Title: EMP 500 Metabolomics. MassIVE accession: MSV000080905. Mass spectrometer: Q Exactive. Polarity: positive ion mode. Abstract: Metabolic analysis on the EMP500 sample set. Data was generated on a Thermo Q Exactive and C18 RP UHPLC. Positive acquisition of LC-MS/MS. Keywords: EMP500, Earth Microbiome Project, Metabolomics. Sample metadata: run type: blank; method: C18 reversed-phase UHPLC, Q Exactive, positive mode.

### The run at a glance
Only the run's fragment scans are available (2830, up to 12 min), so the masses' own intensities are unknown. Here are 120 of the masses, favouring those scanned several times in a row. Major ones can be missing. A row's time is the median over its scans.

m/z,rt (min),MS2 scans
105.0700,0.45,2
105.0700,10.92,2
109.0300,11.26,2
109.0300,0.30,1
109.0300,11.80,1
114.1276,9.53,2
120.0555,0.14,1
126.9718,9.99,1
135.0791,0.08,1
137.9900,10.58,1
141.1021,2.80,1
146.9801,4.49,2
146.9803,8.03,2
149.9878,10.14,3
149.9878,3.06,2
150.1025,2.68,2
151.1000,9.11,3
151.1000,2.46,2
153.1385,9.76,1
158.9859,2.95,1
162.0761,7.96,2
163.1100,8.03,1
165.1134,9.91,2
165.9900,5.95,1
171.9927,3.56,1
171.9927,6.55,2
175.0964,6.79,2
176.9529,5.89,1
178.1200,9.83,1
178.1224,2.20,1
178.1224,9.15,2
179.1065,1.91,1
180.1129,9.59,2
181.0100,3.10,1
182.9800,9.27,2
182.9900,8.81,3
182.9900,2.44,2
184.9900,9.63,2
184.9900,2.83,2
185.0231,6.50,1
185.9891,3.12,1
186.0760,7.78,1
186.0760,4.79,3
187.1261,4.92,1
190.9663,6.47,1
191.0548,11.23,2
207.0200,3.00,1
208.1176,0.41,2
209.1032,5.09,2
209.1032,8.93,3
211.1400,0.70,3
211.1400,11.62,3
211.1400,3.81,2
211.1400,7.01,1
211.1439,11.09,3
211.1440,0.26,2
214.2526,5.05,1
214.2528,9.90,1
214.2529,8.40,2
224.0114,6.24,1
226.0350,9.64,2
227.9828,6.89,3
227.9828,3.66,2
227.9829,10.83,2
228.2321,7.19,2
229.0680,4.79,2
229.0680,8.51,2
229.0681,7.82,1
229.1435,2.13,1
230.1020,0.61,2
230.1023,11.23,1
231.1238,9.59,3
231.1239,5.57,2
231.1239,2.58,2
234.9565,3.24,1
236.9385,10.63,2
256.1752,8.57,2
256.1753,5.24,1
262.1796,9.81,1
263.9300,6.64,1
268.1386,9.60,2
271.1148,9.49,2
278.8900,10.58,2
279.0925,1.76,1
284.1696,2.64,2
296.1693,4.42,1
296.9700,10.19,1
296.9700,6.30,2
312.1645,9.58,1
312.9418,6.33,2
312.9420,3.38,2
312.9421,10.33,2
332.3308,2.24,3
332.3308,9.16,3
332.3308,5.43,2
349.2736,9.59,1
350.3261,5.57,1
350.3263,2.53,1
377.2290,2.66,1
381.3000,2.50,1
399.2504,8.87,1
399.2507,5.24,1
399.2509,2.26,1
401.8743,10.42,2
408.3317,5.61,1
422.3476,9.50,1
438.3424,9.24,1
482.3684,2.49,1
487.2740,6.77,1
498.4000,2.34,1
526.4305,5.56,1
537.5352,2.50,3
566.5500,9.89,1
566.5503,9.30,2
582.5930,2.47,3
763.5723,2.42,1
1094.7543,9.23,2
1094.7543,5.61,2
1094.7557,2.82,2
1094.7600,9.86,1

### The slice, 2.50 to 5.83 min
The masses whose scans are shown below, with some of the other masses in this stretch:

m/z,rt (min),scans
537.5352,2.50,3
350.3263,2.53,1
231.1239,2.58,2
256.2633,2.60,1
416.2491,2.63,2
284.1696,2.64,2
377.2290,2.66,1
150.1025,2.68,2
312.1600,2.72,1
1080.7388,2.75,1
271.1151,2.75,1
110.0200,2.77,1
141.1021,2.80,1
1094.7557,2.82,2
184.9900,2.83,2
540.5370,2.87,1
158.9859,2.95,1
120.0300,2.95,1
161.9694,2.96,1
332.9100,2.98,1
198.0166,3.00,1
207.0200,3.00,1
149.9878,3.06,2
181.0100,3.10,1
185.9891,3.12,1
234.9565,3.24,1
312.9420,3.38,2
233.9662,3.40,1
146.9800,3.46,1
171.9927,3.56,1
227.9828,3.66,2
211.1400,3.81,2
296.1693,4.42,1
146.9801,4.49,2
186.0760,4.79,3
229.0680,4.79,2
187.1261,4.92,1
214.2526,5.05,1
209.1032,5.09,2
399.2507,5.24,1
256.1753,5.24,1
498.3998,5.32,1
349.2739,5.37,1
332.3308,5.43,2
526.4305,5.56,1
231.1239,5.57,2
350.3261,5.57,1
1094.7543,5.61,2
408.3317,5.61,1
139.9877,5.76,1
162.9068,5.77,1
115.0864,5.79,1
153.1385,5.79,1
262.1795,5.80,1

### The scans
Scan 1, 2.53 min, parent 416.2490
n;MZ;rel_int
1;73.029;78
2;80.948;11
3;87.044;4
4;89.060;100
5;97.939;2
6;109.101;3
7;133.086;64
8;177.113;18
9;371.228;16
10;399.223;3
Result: Likely formula C17H34O10 ([M+NH4]+, ion C17H38NO10+). Likely class: Carboxylic acids and derivatives.
Ranked candidates for C17H34O10 [M+NH4]+:
- O=COCCOCCOCCOCCOCCOCCOCCOCCO (in silico) (0.21)
- other (0.79)
Peak formulas, by exact mass:
- 73.029: C3H5O2+
- 87.044: C4H7O2+
- 89.060: C4H9O2+
- 133.086: C6H13O3+
- 177.113: C8H17O4+
- 371.228: C16H35O9+ (loss of CH3NO)

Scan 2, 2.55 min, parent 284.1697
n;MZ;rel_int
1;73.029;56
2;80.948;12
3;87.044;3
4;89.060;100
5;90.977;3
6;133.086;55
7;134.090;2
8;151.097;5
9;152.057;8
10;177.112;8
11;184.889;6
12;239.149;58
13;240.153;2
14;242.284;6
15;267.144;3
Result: Likely formula C11H22O7 ([M+NH4]+, ion C11H26NO7+).
Ranked candidates for C11H22O7 [M+NH4]+:
- O=COCCOCCOCCOCCOCCO (in silico) (0.21)
- other (0.79)
Peak formulas, by exact mass:
- 73.029: C3H5O2+
- 89.060: C4H9O2+
- 133.086: C6H13O3+
- 151.097: C6H15O4+
- 177.112: C8H17O4+
- 239.149: C10H23O6+ (loss of CH3NO)

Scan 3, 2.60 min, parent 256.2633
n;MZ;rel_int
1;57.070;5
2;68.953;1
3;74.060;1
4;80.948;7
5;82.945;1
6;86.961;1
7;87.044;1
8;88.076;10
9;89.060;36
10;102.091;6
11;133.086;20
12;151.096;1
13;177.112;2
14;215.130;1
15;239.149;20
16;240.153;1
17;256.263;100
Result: The ion is C16H34NO+.

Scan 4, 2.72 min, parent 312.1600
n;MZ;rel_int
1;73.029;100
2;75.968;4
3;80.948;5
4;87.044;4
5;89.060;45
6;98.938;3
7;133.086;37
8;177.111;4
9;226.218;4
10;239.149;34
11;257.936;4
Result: Fragments with one fitting formula: 133.086 C6H13O3+, 89.060 C4H9O2+, 73.029 C3H5O2+. Commonly read as 133.086 (polyethylene glycol unit), 89.060 (polyethylene glycol unit), though other structures fit. Formula: undetermined. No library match.

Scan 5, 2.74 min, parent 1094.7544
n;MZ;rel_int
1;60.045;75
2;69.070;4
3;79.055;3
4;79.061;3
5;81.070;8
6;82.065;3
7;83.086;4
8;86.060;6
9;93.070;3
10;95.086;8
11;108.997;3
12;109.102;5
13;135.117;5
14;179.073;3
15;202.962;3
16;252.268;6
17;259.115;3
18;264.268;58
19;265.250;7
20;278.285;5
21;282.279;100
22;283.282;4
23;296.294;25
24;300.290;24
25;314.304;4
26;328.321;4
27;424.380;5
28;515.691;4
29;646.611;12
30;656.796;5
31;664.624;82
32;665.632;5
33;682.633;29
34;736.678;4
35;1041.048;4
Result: Fragments with one fitting formula: 109.102 C8H13+, 95.086 C7H11+, 86.060 C4H8NO+, 81.070 C6H9+, 60.045 C2H6NO+. Formula: undetermined. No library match.

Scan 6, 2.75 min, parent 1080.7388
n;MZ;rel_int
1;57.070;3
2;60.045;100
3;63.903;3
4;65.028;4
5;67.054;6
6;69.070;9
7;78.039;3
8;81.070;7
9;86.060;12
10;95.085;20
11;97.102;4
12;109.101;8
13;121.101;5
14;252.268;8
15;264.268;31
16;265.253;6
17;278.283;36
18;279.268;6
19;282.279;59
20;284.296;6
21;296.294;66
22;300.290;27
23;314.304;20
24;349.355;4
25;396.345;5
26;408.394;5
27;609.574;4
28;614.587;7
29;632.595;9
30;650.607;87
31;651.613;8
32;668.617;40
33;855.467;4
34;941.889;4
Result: Likely formula C56H105NO18 ([M+H]+, ion C56H106NO18+).
Ranked candidates for C56H105NO18 [M+H]+:
- CCCCCCCCCCCCCC=CC(O)C(COC1OC(CO)C(OC2OC(CO)C(OC3OC(CO)C(O)C(O)C3O)C(O)C2O)C(O)C1O)NC(=O)CCCCCCCCCCCCCCCCCCC (0.18)
- iGb3Cer d18:1/20:0, CCCCCCCCCCCCCC=CC(O)C(COC1OC(CO)C(OC2OC(CO)C(O)C(OC3OC(CO)C(O)C(O)C3O)C2O)C(O)C1O)NC(=O)CCCCCCCCCCCCCCCCCCC (0.05)
- other (0.77)
Peak formulas, by exact mass:
- 60.045: C2H6NO+
- 67.054: C5H7+
- 69.070: C5H9+
- 81.070: C6H9+
- 86.060: C4H8NO+
- 95.085: C7H11+
- 109.101: C8H13+
- 121.101: C9H13+
- 252.268: C17H34N+
- 264.268: C18H34N+
- 265.253: C18H33O+
- 278.283: C19H36N+
- 279.268: C19H35O+
- 282.279: C18H36NO+
- 284.296: C18H38NO+
- 296.294: C19H38NO+
- 300.290: C18H38NO2+
- 314.304: C19H40NO2+
- 614.587: C41H76NO2+
- 632.595: C41H78NO3+
- 650.607: C41H80NO4+
- 668.617: C41H82NO5+

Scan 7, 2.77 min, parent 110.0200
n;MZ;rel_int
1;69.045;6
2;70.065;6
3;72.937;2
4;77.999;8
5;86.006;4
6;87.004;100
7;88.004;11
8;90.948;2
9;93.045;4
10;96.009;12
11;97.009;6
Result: Formula: undetermined. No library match.

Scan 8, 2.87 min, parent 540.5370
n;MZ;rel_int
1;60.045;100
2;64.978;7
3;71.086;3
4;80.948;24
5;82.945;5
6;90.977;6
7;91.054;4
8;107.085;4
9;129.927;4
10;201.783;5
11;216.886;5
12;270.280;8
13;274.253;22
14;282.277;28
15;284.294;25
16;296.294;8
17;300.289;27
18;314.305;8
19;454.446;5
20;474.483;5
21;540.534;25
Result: Tentative composition C34H70NO3+.
Peak formulas, by exact mass:
- 60.045: C2H6NO+
- 91.054: C7H7+
- 270.280: C17H36NO+
- 274.253: C19H32N+
- 284.294: C18H38NO+
- 296.294: C19H38NO+
- 300.289: C18H38NO2+
- 314.305: C19H40NO2+
- 540.534: C34H70NO3+ precursor

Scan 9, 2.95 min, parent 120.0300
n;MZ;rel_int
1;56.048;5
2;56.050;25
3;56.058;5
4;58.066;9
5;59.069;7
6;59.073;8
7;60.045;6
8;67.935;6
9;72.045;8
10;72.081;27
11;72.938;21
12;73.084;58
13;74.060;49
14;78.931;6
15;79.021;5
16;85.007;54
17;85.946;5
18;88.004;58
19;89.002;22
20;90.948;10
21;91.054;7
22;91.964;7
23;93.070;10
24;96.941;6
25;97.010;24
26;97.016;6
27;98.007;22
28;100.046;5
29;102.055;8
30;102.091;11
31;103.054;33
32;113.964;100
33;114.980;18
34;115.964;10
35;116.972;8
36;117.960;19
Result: Losses from the precursor: CH4O to 88.004. Fragments with one fitting formula: 72.045 C3H6NO+, 60.045 C2H6NO+. Formula: undetermined. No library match.

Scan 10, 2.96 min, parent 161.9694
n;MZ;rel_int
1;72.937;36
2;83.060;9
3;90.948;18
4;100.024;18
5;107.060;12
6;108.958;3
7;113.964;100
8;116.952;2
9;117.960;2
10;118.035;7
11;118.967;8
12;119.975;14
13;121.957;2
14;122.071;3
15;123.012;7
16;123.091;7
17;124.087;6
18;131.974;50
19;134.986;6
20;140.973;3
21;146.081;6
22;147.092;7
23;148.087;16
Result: Likely inorganic or metal-containing ion.

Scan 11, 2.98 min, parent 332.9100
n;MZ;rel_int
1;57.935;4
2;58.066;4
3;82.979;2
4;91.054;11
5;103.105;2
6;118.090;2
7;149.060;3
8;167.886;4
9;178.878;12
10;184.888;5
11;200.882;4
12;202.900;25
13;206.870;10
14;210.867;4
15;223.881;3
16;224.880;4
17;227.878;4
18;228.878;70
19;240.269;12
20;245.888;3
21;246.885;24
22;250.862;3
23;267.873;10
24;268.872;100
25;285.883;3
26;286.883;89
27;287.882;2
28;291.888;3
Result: Likely inorganic or metal-containing ion.

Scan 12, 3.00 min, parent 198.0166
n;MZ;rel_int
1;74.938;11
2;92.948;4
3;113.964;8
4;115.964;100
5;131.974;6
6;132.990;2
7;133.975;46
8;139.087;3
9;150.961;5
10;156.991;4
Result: Likely inorganic or metal-containing ion.

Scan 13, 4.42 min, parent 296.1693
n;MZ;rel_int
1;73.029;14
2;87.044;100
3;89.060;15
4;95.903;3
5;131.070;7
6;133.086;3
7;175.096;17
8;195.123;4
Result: Tentative composition C12H26NO7+.
Peak formulas, by exact mass:
- 73.029: C3H5O2+
- 87.044: C4H7O2+
- 89.060: C4H9O2+
- 131.070: C6H11O3+
- 175.096: C8H15O4+
- 195.123: C8H19O5+

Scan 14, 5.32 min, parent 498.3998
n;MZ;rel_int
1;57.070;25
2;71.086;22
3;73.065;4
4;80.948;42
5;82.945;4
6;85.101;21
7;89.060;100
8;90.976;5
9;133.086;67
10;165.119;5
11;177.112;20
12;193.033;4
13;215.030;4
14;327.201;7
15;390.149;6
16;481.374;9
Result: Likely formula C25H52O8 ([M+NH4]+, ion C25H56NO8+). Likely class: Organooxygen compounds.
Peak formulas, by exact mass:
- 57.070: C4H9+
- 71.086: C5H11+
- 73.065: C4H9O+
- 85.101: C6H13+
- 89.060: C4H9O2+
- 133.086: C6H13O3+
- 177.112: C8H17O4+
- 327.201: C14H31O8+
- 481.374: C25H53O8+ (loss of NH3)

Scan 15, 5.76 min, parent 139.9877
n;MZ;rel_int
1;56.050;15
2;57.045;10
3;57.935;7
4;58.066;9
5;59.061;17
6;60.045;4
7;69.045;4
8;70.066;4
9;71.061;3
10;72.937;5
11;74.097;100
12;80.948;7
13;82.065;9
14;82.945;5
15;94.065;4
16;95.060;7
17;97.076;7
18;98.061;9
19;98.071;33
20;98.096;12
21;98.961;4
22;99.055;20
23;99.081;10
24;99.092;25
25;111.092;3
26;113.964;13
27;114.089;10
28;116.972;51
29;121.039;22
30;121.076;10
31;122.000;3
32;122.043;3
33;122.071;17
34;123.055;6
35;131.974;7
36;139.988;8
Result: Formula: undetermined. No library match.

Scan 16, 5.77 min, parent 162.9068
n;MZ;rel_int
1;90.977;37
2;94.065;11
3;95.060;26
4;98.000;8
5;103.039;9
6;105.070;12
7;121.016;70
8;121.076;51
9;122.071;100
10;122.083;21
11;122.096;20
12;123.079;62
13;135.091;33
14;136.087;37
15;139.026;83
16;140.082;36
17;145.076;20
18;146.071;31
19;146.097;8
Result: Formula: undetermined. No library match.

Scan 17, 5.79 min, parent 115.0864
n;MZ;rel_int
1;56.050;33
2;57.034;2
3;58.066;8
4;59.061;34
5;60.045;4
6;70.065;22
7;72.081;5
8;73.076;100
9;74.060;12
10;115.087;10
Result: Likely formula C5H10N2O ([M+H]+, ion C5H11N2O+).
Ranked candidates for C5H10N2O [M+H]+:
- N-(1-aminopropylidene)acetamide, CCC(N)=NC(C)=O (0.06)
- N-ethanimidoyl-N-methylacetamide, CC(=N)N(C)C(C)=O (0.05)
- other (0.89)
Peak formulas, by exact mass:
- 56.050: C3H6N+ (loss of C2H5NO)
- 58.066: C3H8N+ (loss of C2H3NO)
- 59.061: C2H7N2+ (loss of C3H4O)
- 70.065: C4H8N+ (loss of CH3NO)
- 72.081: C4H10N+ (loss of HNCO)
- 73.076: C3H9N2+ (loss of C2H2O)
- 74.060: C3H8NO+ (loss of C2H3N)
- 115.087: C5H11N2O+ precursor

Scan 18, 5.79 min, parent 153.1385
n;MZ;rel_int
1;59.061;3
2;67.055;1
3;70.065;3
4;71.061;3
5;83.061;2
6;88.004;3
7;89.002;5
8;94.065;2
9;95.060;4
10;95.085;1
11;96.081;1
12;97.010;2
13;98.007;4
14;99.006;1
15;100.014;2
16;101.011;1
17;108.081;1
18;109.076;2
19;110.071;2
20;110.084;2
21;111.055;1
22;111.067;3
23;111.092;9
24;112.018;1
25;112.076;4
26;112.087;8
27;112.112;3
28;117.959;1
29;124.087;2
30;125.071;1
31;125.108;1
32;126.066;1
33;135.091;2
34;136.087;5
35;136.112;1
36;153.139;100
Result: Tentative composition C9H17N2+.

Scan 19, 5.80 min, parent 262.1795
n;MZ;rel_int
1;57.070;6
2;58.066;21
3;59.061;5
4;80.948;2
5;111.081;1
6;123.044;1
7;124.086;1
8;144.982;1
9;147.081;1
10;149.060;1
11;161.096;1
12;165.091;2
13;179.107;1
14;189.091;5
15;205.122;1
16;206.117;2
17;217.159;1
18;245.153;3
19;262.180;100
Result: The ion is C16H24NO2+. A better scan would help confirm this.
Peak formulas, by exact mass:
- 57.070: C4H9+
- 58.066: C3H8N+
- 161.096: C11H13O+
- 165.091: C10H13O2+ (loss of C6H11N)
- 189.091: C12H13O2+ (loss of C4H11N)
- 206.117: C12H16NO2+ (loss of C4H8)
- 245.153: C16H21O2+ (loss of NH3)
- 262.180: C16H24NO2+ precursor

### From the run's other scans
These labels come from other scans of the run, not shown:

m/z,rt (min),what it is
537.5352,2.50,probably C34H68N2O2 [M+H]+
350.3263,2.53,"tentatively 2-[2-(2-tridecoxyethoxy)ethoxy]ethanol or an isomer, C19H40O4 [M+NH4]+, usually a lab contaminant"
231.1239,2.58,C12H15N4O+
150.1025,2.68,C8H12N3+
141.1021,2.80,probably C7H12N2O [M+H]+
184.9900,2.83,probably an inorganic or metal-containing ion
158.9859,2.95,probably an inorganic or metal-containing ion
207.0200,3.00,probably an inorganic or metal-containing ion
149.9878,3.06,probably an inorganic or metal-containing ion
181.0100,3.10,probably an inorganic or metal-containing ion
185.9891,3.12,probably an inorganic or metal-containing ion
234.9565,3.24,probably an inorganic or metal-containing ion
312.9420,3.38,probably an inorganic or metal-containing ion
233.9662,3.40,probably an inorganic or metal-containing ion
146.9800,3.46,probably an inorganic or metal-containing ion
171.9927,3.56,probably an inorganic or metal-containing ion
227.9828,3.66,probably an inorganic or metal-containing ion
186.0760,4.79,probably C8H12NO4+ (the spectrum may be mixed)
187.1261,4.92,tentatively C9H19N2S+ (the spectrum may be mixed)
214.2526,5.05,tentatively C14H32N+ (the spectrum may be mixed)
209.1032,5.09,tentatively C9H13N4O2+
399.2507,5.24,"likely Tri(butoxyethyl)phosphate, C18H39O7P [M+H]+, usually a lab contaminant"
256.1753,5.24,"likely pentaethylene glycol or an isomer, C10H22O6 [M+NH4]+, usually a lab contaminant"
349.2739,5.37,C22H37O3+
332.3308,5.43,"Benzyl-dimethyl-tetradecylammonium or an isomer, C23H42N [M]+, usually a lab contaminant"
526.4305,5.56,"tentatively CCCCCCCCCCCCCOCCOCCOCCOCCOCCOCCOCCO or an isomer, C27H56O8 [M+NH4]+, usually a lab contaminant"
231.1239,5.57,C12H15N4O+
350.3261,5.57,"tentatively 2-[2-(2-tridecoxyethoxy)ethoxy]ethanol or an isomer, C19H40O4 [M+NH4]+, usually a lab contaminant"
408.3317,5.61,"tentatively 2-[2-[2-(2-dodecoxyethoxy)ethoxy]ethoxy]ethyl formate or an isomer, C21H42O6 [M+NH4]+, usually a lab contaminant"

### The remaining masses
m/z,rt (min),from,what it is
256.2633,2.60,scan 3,probably C16H34NO+
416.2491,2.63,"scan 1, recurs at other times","probably C17H34O10 [M+NH4]+ (perhaps background, or a peak's tail)"
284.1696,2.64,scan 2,probably C11H22O7 [M+NH4]+
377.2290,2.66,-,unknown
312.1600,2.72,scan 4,unknown
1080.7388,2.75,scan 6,probably C56H105NO18 [M+H]+
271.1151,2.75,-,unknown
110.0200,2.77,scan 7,unknown
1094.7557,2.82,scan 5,unknown
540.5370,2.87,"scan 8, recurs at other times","tentatively C34H70NO3+ (perhaps background, or a peak's tail)"
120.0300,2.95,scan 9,unknown
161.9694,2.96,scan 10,probably an inorganic or metal-containing ion
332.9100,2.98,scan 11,probably an inorganic or metal-containing ion
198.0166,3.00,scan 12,probably an inorganic or metal-containing ion
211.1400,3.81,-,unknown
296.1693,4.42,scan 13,tentatively C12H26NO7+
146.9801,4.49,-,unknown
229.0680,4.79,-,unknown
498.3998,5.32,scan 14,probably C25H52O8 [M+NH4]+
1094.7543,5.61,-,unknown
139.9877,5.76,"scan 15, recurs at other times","unknown (perhaps background, or a peak's tail)"
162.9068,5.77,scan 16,unknown
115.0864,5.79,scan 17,probably C5H10N2O [M+H]+
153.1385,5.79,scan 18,tentatively C9H17N2+
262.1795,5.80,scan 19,probably C16H24NO2+